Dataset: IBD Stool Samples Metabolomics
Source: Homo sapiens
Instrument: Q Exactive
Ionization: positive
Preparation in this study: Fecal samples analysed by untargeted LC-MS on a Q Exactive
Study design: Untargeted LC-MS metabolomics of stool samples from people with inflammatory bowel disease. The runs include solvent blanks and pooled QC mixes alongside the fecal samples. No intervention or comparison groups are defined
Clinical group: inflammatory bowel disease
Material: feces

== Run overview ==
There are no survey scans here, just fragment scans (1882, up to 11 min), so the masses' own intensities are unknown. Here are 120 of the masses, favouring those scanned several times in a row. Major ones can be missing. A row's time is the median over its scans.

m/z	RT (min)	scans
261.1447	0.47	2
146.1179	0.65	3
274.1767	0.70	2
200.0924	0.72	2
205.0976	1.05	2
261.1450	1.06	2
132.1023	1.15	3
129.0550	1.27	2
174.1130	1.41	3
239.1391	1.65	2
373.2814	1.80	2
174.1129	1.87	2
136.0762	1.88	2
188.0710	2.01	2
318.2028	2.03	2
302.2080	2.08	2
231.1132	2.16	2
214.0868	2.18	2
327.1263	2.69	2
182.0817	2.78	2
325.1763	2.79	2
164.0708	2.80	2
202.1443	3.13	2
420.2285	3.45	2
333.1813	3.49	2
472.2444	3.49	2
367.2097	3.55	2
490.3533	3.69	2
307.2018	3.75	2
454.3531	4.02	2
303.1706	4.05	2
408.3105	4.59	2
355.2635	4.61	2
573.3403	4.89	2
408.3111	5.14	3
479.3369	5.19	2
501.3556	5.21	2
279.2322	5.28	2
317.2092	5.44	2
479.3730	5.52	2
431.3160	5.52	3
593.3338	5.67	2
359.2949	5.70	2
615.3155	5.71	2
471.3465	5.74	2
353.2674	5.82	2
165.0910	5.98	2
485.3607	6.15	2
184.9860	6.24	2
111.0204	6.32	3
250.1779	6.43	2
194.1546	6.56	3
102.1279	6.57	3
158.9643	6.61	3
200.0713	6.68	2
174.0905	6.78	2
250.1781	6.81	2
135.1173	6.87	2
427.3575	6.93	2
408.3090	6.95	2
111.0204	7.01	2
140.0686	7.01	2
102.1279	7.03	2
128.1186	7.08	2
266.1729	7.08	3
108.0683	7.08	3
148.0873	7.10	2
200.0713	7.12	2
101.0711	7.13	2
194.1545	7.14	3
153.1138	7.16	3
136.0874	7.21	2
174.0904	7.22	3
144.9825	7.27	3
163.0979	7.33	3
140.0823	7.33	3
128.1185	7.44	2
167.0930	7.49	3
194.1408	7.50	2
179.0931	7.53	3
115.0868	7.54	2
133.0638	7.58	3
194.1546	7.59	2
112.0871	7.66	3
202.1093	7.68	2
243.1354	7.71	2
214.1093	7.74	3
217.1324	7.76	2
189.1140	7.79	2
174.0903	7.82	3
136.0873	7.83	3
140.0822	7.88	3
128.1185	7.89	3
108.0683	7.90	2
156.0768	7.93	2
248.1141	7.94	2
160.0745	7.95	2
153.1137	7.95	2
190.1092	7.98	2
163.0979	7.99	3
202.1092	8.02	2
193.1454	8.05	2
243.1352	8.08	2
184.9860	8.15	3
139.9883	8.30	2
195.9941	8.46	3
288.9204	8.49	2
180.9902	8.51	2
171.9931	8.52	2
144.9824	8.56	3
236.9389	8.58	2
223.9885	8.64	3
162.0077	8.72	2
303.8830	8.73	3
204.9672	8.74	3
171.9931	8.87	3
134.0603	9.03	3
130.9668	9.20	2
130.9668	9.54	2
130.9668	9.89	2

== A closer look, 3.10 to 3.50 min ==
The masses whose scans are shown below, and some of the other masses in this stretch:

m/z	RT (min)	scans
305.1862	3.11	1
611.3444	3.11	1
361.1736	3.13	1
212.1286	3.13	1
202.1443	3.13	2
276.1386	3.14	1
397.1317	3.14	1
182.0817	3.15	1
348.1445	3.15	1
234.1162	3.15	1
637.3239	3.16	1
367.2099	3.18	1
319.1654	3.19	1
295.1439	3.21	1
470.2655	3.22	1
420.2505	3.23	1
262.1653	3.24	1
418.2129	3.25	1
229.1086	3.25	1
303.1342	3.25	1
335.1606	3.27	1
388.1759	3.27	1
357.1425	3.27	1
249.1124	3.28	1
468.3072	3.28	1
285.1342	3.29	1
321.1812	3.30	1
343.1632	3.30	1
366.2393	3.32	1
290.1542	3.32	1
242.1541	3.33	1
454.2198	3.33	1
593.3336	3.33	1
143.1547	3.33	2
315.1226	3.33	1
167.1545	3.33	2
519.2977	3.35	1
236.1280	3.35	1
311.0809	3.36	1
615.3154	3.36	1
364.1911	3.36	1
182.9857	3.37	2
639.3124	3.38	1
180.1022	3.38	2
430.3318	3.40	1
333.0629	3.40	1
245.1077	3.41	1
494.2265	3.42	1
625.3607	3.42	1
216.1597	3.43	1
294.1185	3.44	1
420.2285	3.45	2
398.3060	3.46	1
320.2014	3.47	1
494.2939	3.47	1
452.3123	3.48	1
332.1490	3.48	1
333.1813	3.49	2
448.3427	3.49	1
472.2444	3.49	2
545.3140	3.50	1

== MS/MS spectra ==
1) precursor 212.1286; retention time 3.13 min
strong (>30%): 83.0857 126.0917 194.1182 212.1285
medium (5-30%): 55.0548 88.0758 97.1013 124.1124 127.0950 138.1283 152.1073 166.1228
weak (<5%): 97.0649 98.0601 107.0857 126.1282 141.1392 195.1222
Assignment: Composition C11H18NO3+; not identified further. (p = 1.00).
Peak assignments:
  m/z 55.0548 C4H7+
  m/z 83.0857 C6H11+
  m/z 88.0758 C4H10NO+
  m/z 97.0649 C6H9O+
  m/z 97.1013 C7H13+
  m/z 98.0601 C5H8NO+
  m/z 107.0857 C8H11+
  m/z 124.1124 C8H14N+ (loss of C3H4O3)
  m/z 126.0917 C7H12NO+ (loss of C4H6O2)
  m/z 126.1282 C8H16N+ (loss of C3H2O3)
  m/z 138.1283 C9H16N+ (loss of C2H2O3)
  m/z 152.1073 C9H14NO+ (loss of C2H4O2)
  m/z 166.1228 C10H16NO+ (loss of CH2O2)
  m/z 194.1182 C11H16NO2+ (loss of H2O)
  m/z 212.1285 precursor

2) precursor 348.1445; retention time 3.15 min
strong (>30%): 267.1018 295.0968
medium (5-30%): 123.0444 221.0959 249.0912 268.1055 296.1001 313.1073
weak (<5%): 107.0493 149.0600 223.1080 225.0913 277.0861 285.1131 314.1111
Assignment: Ion C18H22NO6+, likely [M+NH4]+ of C18H18O6; structure open. (p = 0.98).
Chance of each structure for C18H18O6 [M+NH4]+:
  21% O=C(O)CCc1ccc(O)c(-c2cc(CCC(=O)O)ccc2O)c1
  5% 2,2-bis(3-hydroxyphenyl)hexanedioic acid, O=C(O)CCCC(C(=O)O)(c1cccc(O)c1)c1cccc(O)c1
  74% other
Peak assignments:
  m/z 123.0444 C7H7O2+
  m/z 149.0600 C9H9O2+
  m/z 221.0959 C16H13O+
  m/z 249.0912 C17H13O2+
  m/z 267.1018 C17H15O3+
  m/z 295.0968 C18H15O4+ (loss of 2 H2O + NH3)
  m/z 313.1073 C18H17O5+ (loss of H2O + NH3)

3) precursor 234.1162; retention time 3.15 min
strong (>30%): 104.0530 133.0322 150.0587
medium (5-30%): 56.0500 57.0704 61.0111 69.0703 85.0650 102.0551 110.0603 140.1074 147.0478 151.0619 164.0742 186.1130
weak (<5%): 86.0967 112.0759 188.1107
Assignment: Ion C10H20NO3S+, likely [M+H]+ of C10H19NO3S; structure open. (p = 0.95). Likely class: Carboxylic acids and derivatives.
Peak assignments:
  m/z 56.0500 C3H6N+
  m/z 57.0704 C4H9+
  m/z 61.0111 C2H5S+
  m/z 69.0703 C5H9+
  m/z 85.0650 C5H9O+
  m/z 86.0967 C5H12N+
  m/z 102.0551 C4H8NO2+
  m/z 104.0530 C4H10NS+
  m/z 110.0603 C6H8NO+
  m/z 112.0759 C6H10NO+
  m/z 133.0322 C5H9O2S+
  m/z 140.1074 C8H14NO+ (loss of C2H6O2S)
  m/z 147.0478 C6H11O2S+ (loss of C4H9NO)
  m/z 150.0587 C5H12NO2S+ (loss of C5H8O)
  m/z 164.0742 C6H14NO2S+ (loss of C4H6O)
  m/z 186.1130 C9H16NO3+ (loss of CH4S)
  m/z 188.1107 C9H18NOS+ (loss of CH2O2)

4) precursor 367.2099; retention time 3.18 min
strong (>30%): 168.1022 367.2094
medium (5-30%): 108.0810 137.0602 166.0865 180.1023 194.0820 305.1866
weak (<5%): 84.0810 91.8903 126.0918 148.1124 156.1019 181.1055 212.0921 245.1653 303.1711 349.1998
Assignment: Ion formula probably C18H32NaO6+. Another ion of the same compound would help confirm this. Much of the strong signal is not assigned to this ion.

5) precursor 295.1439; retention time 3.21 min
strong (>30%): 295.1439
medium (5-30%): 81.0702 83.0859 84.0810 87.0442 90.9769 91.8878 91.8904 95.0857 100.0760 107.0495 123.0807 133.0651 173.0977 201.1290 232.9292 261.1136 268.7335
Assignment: Ion formula probably C18H19N2O2+. This scan alone may not settle the call.

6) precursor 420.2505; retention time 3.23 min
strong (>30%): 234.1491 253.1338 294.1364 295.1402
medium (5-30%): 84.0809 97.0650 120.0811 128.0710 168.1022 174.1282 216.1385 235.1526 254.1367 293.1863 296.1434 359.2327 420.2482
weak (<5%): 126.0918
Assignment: Ion formula probably C22H34N3O5+. This scan alone may not settle the call.

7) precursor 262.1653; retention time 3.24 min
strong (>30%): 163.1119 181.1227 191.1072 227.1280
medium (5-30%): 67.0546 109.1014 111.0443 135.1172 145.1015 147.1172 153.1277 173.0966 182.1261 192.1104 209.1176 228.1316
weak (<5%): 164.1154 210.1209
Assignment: Ion C12H24NO5+, likely [M+NH4]+ of C12H20O5; structure open. (p = 0.99).
Peak assignments:
  m/z 67.0546 C5H7+
  m/z 109.1014 C8H13+
  m/z 111.0443 C6H7O2+
  m/z 135.1172 C10H15+
  m/z 145.1015 C11H13+
  m/z 147.1172 C11H15+
  m/z 153.1277 C10H17O+
  m/z 163.1119 C11H15O+
  m/z 173.0966 C12H13O+
  m/z 181.1227 C11H17O2+
  m/z 191.1072 C12H15O2+
  m/z 209.1176 C12H17O3+ (loss of 2 H2O + NH3)
  m/z 227.1280 C12H19O4+ (loss of H2O + NH3)

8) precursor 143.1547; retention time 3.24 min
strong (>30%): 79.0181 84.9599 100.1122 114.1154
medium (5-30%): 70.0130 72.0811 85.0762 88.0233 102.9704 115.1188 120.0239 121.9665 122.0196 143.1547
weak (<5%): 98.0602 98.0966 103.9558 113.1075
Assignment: Ion C8H19N2+, likely [M+H]+ of C8H18N2; structure open. (p = 0.81).
Peak assignments:
  m/z 72.0811 C4H10N+ (loss of C4H9N)
  m/z 85.0762 C4H9N2+ (loss of C4H10)
  m/z 98.0966 C6H12N+ (loss of C2H7N)
  m/z 100.1122 C6H14N+ (loss of C2H5N)
  m/z 113.1075 C6H13N2+ (loss of C2H6)
  m/z 143.1547 precursor

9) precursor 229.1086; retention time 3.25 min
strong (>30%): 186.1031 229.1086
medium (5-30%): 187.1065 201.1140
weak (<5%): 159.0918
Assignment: Ion C12H13N4O+, likely [M+H]+ of C12H12N4O; structure open. (p = 0.72).
Chance of each structure for C12H12N4O [M+H]+:
  39% CC1(C)CC2(C)OC(=N)C1(C#N)C2(C#N)C#N
  61% other
Peak assignments:
  m/z 186.1031 C11H12N3+ (loss of HNCO)
  m/z 201.1140 C11H13N4+ (loss of CO)
  m/z 229.1086 precursor

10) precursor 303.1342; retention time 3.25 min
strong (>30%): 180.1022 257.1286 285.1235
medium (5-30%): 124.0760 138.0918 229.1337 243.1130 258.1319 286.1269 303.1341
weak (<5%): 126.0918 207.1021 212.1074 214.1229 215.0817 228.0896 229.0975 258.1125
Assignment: Composition C16H19N2O4+; not identified further. (p = 0.99).
Peak assignments:
  m/z 124.0760 C7H10NO+
  m/z 138.0918 C8H12NO+
  m/z 180.1022 C10H14NO2+
  m/z 214.1229 C14H16NO+ (loss of C2H3NO3)
  m/z 215.0817 C12H11N2O2+ (loss of C4H8O2)
  m/z 229.1337 C14H17N2O+ (loss of C2H2O3)
  m/z 243.1130 C14H15N2O2+ (loss of C2H4O2)
  m/z 257.1286 C15H17N2O2+ (loss of CH2O2)
  m/z 285.1235 C16H17N2O3+ (loss of H2O)
  m/z 303.1341 precursor

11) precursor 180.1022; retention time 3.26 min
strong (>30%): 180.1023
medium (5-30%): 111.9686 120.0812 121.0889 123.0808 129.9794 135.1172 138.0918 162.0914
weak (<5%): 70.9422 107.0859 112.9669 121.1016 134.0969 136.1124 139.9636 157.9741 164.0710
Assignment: Composition C10H14NO2+; not identified further. (p = 1.00).
Peak assignments:
  m/z 107.0859 C8H11+ (loss of C2H3NO2)
  m/z 120.0812 C8H10N+ (loss of C2H4O2)
  m/z 121.0889 C8H11N+•
  m/z 121.1016 C9H13+ (loss of CHNO2)
  m/z 123.0808 C8H11O+ (loss of C2H3NO)
  m/z 134.0969 C9H12N+ (loss of CH2O2)
  m/z 136.1124 C9H14N+ (loss of CO2)
  m/z 138.0918 C8H12NO+ (loss of C2H2O)
  m/z 162.0914 C10H12NO+ (loss of H2O)
  m/z 164.0710 C9H10NO2+ (loss of CH4)
  m/z 180.1023 precursor

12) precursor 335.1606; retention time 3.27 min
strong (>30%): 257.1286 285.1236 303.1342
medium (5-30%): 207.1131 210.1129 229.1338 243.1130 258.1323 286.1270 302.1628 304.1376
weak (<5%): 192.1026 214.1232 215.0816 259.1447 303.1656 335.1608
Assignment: Ion C17H23N2O5+, likely [M+H]+ of C17H22N2O5; structure open. (p = 0.99).
Peak assignments:
  m/z 207.1131 C11H15N2O2+
  m/z 210.1129 C11H16NO3+
  m/z 229.1338 C14H17N2O+
  m/z 243.1130 C14H15N2O2+ (loss of C3H8O3)
  m/z 257.1286 C15H17N2O2+ (loss of C2H6O3)
  m/z 285.1236 C16H17N2O3+
  m/z 303.1342 C16H19N2O4+ (loss of CH4O)
  m/z 335.1608 precursor

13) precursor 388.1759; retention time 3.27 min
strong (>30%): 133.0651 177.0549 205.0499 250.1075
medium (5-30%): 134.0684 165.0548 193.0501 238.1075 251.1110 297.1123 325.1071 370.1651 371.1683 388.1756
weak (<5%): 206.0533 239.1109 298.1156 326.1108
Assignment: Ion formula probably C21H26NO6+. (p = 0.79).
Peak assignments:
  m/z 133.0651 C9H9O+
  m/z 165.0548 C9H9O3+
  m/z 177.0549 C10H9O3+
  m/z 193.0501 C10H9O4+
  m/z 205.0499 C11H9O4+
  m/z 238.1075 C12H16NO4+
  m/z 250.1075 C13H16NO4+
  m/z 297.1123 C18H17O4+ (loss of C3H9NO2)
  m/z 325.1071 C19H17O5+
  m/z 370.1651 C21H24NO5+ (loss of H2O)
  m/z 388.1756 precursor

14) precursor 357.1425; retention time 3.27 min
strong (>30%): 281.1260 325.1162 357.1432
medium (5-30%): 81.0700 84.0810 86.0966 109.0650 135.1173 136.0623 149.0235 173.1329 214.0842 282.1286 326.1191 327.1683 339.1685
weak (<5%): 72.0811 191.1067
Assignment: Elutes with scan 12, and the two masses fit one molecule, C17H22N2O5, as [M+H]+ there and [M+Na]+ here. That would make the ion C17H22N2NaO5+.
Peak assignments:
  m/z 72.0811 C4H10N+
  m/z 81.0700 C6H9+
  m/z 84.0810 C5H10N+
  m/z 86.0966 C5H12N+
  m/z 109.0650 C7H9O+
  m/z 135.1173 C10H15+
  m/z 149.0235 C8H5O3+
  m/z 173.1329 C13H17+
  m/z 191.1067 C12H15O2+
  m/z 214.0842 C11H13NNaO2+
  m/z 281.1260 C15H18N2NaO2+ (loss of C2H4O3)
  m/z 325.1162 C16H18N2NaO4+ (loss of CH4O)
  m/z 357.1432 precursor

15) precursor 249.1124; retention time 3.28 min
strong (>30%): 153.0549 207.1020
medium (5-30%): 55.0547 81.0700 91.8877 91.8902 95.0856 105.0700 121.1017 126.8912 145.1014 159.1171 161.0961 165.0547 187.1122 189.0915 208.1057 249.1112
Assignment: Composition C14H17O4+; not identified further. (p = 1.00).
Peak assignments:
  m/z 55.0547 C4H7+
  m/z 81.0700 C6H9+
  m/z 95.0856 C7H11+
  m/z 105.0700 C8H9+
  m/z 121.1017 C9H13+
  m/z 145.1014 C11H13+
  m/z 153.0549 C8H9O3+ (loss of C6H8O)
  m/z 159.1171 C12H15+ (loss of C2H2O4)
  m/z 161.0961 C11H13O+ (loss of C3H4O3)
  m/z 165.0547 C9H9O3+ (loss of C5H8O)
  m/z 187.1122 C13H15O+ (loss of CH2O3)
  m/z 189.0915 C12H13O2+ (loss of C2H4O2)
  m/z 207.1020 C12H15O3+ (loss of C2H2O)
  m/z 249.1112 precursor

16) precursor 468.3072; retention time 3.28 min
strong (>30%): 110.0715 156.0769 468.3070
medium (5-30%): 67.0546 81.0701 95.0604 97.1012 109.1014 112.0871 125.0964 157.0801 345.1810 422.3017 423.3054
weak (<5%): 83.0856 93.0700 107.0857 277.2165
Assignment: Ion C24H42N3O6+, likely [M+H]+ of C24H41N3O6; structure open. (p = 0.94).
Peak assignments:
  m/z 67.0546 C5H7+
  m/z 81.0701 C6H9+
  m/z 83.0856 C6H11+
  m/z 93.0700 C7H9+
  m/z 95.0604 C5H7N2+
  m/z 97.1012 C7H13+
  m/z 107.0857 C8H11+
  m/z 109.1014 C8H13+
  m/z 110.0715 C5H8N3+
  m/z 112.0871 C5H10N3+
  m/z 125.0964 C8H13O+
  m/z 156.0769 C6H10N3O2+
  m/z 277.2165 C18H29O2+
  m/z 422.3017 C23H40N3O4+ (loss of CH2O2)
  m/z 468.3070 precursor

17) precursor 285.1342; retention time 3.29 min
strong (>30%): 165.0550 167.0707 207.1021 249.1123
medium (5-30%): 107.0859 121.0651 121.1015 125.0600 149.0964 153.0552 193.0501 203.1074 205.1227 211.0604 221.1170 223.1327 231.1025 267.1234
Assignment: Ion C14H21O6+, likely [M+H]+ of C14H20O6; structure open. (p = 0.95).
Chance of each structure for C14H20O6 [M+H]+:
  21% Cc1c(CCCC(C)O)oc(CCC(=O)O)c1C(=O)O
  79% other
Peak assignments:
  m/z 107.0859 C8H11+
  m/z 121.0651 C8H9O+
  m/z 121.1015 C9H13+
  m/z 125.0600 C7H9O2+
  m/z 149.0964 C10H13O+
  m/z 153.0552 C8H9O3+
  m/z 165.0550 C9H9O3+
  m/z 167.0707 C9H11O3+
  m/z 203.1074 C13H15O2+
  m/z 205.1227 C13H17O2+ (loss of CH4O4)
  m/z 207.1021 C12H15O3+ (loss of C2H6O3)
  m/z 211.0604 C10H11O5+ (loss of C4H10O)
  m/z 221.1170 C13H17O3+ (loss of CH2O2 + H2O)
  m/z 223.1327 C13H19O3+ (loss of CH2O3)
  m/z 231.1025 C14H15O3+ (loss of 3 H2O)
  m/z 249.1123 C14H17O4+ (loss of 2 H2O)
  m/z 267.1234 C14H19O5+ (loss of H2O)

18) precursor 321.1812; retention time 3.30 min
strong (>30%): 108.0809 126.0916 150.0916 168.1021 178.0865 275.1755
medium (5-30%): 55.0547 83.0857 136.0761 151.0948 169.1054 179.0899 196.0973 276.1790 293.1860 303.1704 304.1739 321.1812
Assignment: Composition C17H25N2O4+; not identified further. (p = 1.00).
Peak assignments:
  m/z 55.0547 C4H7+
  m/z 83.0857 C6H11+
  m/z 108.0809 C7H10N+
  m/z 126.0916 C7H12NO+
  m/z 136.0761 C8H10NO+
  m/z 150.0916 C9H12NO+
  m/z 168.1021 C9H14NO2+
  m/z 178.0865 C10H12NO2+
  m/z 196.0973 C10H14NO3+
  m/z 275.1755 C16H23N2O2+ (loss of CH2O2)
  m/z 293.1860 C16H25N2O3+ (loss of CO)
  m/z 303.1704 C17H23N2O3+ (loss of H2O)
  m/z 321.1812 precursor

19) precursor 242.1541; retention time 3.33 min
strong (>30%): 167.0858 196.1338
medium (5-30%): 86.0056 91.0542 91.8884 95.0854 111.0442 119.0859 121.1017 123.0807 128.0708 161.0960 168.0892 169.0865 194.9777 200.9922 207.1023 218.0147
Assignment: Composition C16H20NO+; not identified further. (p = 0.97). Likely class: Benzene and substituted derivatives.
Peak assignments:
  m/z 91.0542 C7H7+
  m/z 95.0854 C7H11+
  m/z 119.0859 C9H11+
  m/z 121.1017 C9H13+
  m/z 123.0807 C8H11O+
  m/z 161.0960 C11H13O+ (loss of C5H7N)
  m/z 167.0858 C13H11+ (loss of C3H9NO)

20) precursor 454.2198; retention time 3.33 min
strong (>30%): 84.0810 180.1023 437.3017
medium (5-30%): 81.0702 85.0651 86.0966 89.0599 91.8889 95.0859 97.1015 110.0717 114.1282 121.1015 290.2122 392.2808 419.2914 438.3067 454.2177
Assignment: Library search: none. No formula scored well. Fragments with one fitting formula: 121.1015 C9H13+, 114.1282 C7H16N+, 110.0717 C5H8N3+, 97.1015 C7H13+, 95.0859 C7H11+, 89.0599 C4H9O2+, 86.0966 C5H12N+, 85.0651 C5H9O+, 84.0810 C5H10N+, 81.0702 C6H9+. Often a marker: 84.0810 (lysine or pipecolate immonium); isomers are possible.

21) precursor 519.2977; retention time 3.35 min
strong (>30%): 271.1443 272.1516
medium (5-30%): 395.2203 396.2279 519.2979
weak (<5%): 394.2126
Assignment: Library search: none. Candidate ion formulas, none certain: C30H39N4O4+ 0.08.

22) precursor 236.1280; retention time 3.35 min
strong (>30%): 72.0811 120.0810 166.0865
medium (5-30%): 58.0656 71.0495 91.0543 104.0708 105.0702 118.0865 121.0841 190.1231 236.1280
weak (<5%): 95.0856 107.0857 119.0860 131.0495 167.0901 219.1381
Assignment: Formula C13H17NO3, ion [M+H]+. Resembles Phe-C4:0 (CCCC(=O)NC(Cc1ccccc1)C(=O)O) but not peak for peak; possibly an isomer.
Peak assignments:
  m/z 71.0495 C4H7O+
  m/z 72.0811 C4H10N+
  m/z 91.0543 C7H7+
  m/z 95.0856 C7H11+
  m/z 105.0702 C8H9+
  m/z 107.0857 C8H11+
  m/z 118.0865 C5H12NO2+
  m/z 119.0860 C9H11+
  m/z 120.0810 C8H10N+
  m/z 131.0495 C9H7O+
  m/z 166.0865 C9H12NO2+ (loss of C4H6O)
  m/z 190.1231 C12H16NO+ (loss of CH2O2)
  m/z 236.1280 precursor

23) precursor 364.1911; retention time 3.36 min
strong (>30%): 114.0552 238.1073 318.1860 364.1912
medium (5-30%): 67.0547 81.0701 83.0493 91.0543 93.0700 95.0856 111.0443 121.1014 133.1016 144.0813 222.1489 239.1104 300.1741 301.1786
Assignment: Ion formula probably C23H26NO3+. (p = 0.54).
Peak assignments:
  m/z 67.0547 C5H7+
  m/z 81.0701 C6H9+
  m/z 83.0493 C5H7O+
  m/z 91.0543 C7H7+
  m/z 93.0700 C7H9+
  m/z 95.0856 C7H11+
  m/z 111.0443 C6H7O2+
  m/z 114.0552 C5H8NO2+
  m/z 121.1014 C9H13+
  m/z 133.1016 C10H13+
  m/z 144.0813 C10H10N+
  m/z 222.1489 C13H20NO2+
  m/z 318.1860 C22H24NO+ (loss of CH2O2)
  m/z 364.1912 precursor

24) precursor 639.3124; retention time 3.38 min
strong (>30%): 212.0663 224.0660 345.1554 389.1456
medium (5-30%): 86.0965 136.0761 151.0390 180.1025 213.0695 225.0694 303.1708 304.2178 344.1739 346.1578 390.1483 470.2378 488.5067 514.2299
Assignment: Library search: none. No formula scored well. Fragments with one fitting formula: 136.0761 C8H10NO+, 86.0965 C5H12N+.

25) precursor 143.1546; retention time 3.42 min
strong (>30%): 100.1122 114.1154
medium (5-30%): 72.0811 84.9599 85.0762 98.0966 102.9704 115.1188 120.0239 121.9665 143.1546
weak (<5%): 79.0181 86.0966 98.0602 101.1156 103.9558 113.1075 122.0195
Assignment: Ion C8H19N2+, likely [M+H]+ of C8H18N2; structure open. (p = 0.74).
Peak assignments:
  m/z 72.0811 C4H10N+ (loss of C4H9N)
  m/z 85.0762 C4H9N2+ (loss of C4H10)
  m/z 98.0966 C6H12N+ (loss of C2H7N)
  m/z 100.1122 C6H14N+ (loss of C2H5N)
  m/z 113.1075 C6H13N2+ (loss of C2H6)
  m/z 143.1546 precursor

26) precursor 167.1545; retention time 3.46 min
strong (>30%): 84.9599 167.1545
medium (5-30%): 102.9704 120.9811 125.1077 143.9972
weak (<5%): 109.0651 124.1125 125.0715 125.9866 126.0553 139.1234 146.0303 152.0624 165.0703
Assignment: Ion formula probably C10H19N2+. The call may need more than this one scan. Much of the strong signal is not assigned to this ion.

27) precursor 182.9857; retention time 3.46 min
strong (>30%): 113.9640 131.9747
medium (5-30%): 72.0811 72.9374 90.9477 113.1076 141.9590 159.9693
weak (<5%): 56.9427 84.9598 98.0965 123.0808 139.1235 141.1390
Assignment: Reads as inorganic or metal-containing ion. (p = 0.80)

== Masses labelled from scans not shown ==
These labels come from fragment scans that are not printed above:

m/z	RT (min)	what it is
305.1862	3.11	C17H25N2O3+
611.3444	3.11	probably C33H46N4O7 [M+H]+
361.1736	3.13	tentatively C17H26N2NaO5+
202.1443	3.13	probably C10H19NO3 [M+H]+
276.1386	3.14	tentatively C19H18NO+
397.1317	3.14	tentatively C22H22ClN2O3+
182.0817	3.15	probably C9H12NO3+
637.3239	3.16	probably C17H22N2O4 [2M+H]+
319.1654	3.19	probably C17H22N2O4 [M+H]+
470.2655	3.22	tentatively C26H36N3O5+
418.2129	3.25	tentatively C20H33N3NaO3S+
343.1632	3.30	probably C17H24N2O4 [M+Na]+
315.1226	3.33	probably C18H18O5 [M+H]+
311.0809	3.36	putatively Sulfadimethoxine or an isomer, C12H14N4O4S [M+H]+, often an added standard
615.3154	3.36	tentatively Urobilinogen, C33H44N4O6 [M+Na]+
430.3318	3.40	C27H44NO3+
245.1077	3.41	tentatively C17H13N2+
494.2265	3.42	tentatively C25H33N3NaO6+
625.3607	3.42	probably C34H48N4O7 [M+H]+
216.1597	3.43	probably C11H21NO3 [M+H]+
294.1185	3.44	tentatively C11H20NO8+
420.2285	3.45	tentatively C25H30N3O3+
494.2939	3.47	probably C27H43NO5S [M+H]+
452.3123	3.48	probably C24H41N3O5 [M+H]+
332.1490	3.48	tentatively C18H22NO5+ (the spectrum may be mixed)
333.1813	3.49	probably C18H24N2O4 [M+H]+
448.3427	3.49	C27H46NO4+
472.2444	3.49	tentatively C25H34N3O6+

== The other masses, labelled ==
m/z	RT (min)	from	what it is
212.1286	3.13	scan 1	C11H18NO3+
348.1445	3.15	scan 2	probably C18H18O6 [M+NH4]+
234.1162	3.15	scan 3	probably C10H19NO3S [M+H]+
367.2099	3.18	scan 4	tentatively C18H32NaO6+ (the spectrum may be mixed)
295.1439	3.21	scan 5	tentatively C18H19N2O2+
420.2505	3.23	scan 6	tentatively C22H34N3O5+
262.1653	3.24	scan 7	probably C12H20O5 [M+NH4]+
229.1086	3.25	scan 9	probably C12H12N4O [M+H]+
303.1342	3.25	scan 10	C16H19N2O4+
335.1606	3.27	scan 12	probably C17H22N2O5 [M+H]+
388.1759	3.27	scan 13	tentatively C21H26NO6+
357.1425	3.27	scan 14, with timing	probably [M+Na]+ of the molecule that gives 335.1606 (C17H22N2O5)
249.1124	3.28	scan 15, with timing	probably [M+H-2H2O]+ of the molecule that gives 285.1342 (C14H20O6)
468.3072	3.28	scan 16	probably C24H41N3O6 [M+H]+
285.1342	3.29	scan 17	probably C14H20O6 [M+H]+
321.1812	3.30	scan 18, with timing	probably [M+H]+ of the molecule that gives 343.1632 (C17H24N2O4)
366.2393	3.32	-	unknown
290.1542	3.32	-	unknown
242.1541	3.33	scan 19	C16H20NO+
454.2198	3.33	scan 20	unknown
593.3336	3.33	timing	probably [M+H]+ of the molecule that gives 615.3154 (tentatively Urobilinogen)
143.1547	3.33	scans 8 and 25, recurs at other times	probably C8H18N2 [M+H]+ (perhaps background, or a peak's tail)
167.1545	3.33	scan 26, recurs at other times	tentatively C10H19N2+ (the spectrum may be mixed) (perhaps background, or a peak's tail)
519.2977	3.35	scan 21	unknown
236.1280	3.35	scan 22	tentatively Phe-C4:0 or an isomer, C13H17NO3 [M+H]+
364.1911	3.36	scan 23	tentatively C23H26NO3+
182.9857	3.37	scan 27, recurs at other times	probably an inorganic or metal-containing ion (perhaps background, or a peak's tail)
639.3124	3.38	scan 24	unknown
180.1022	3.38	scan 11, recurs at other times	C10H14NO2+ (perhaps background, or a peak's tail)
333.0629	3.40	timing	probably [M+Na]+ of the molecule that gives 311.0809 (putatively Sulfadimethoxine or an isomer), often an added standard
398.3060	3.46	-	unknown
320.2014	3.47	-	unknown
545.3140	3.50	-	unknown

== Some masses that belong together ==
- At 3.27 min, 2 masses probably come from one molecule, C17H22N2O5: 335.1606 [M+H]+ and 357.1425 [M+Na]+.
- At 3.29 min, 2 masses probably come from one molecule, C14H20O6: 285.1342 [M+H]+ and 249.1124 [M+H-2H2O]+.
- At 3.30 min, 2 masses probably come from one molecule, C17H24N2O4: 343.1632 [M+Na]+ and 321.1812 [M+H]+.
- At 3.36 min, 2 masses probably come from one molecule, putatively Sulfadimethoxine or an isomer (C12H14N4O4S), often an added standard: 311.0809 [M+H]+ and 333.0629 [M+Na]+.
- At 3.36 min, 2 masses probably come from one molecule, tentatively Urobilinogen (C33H44N4O6): 615.3154 [M+Na]+ and 593.3336 [M+H]+.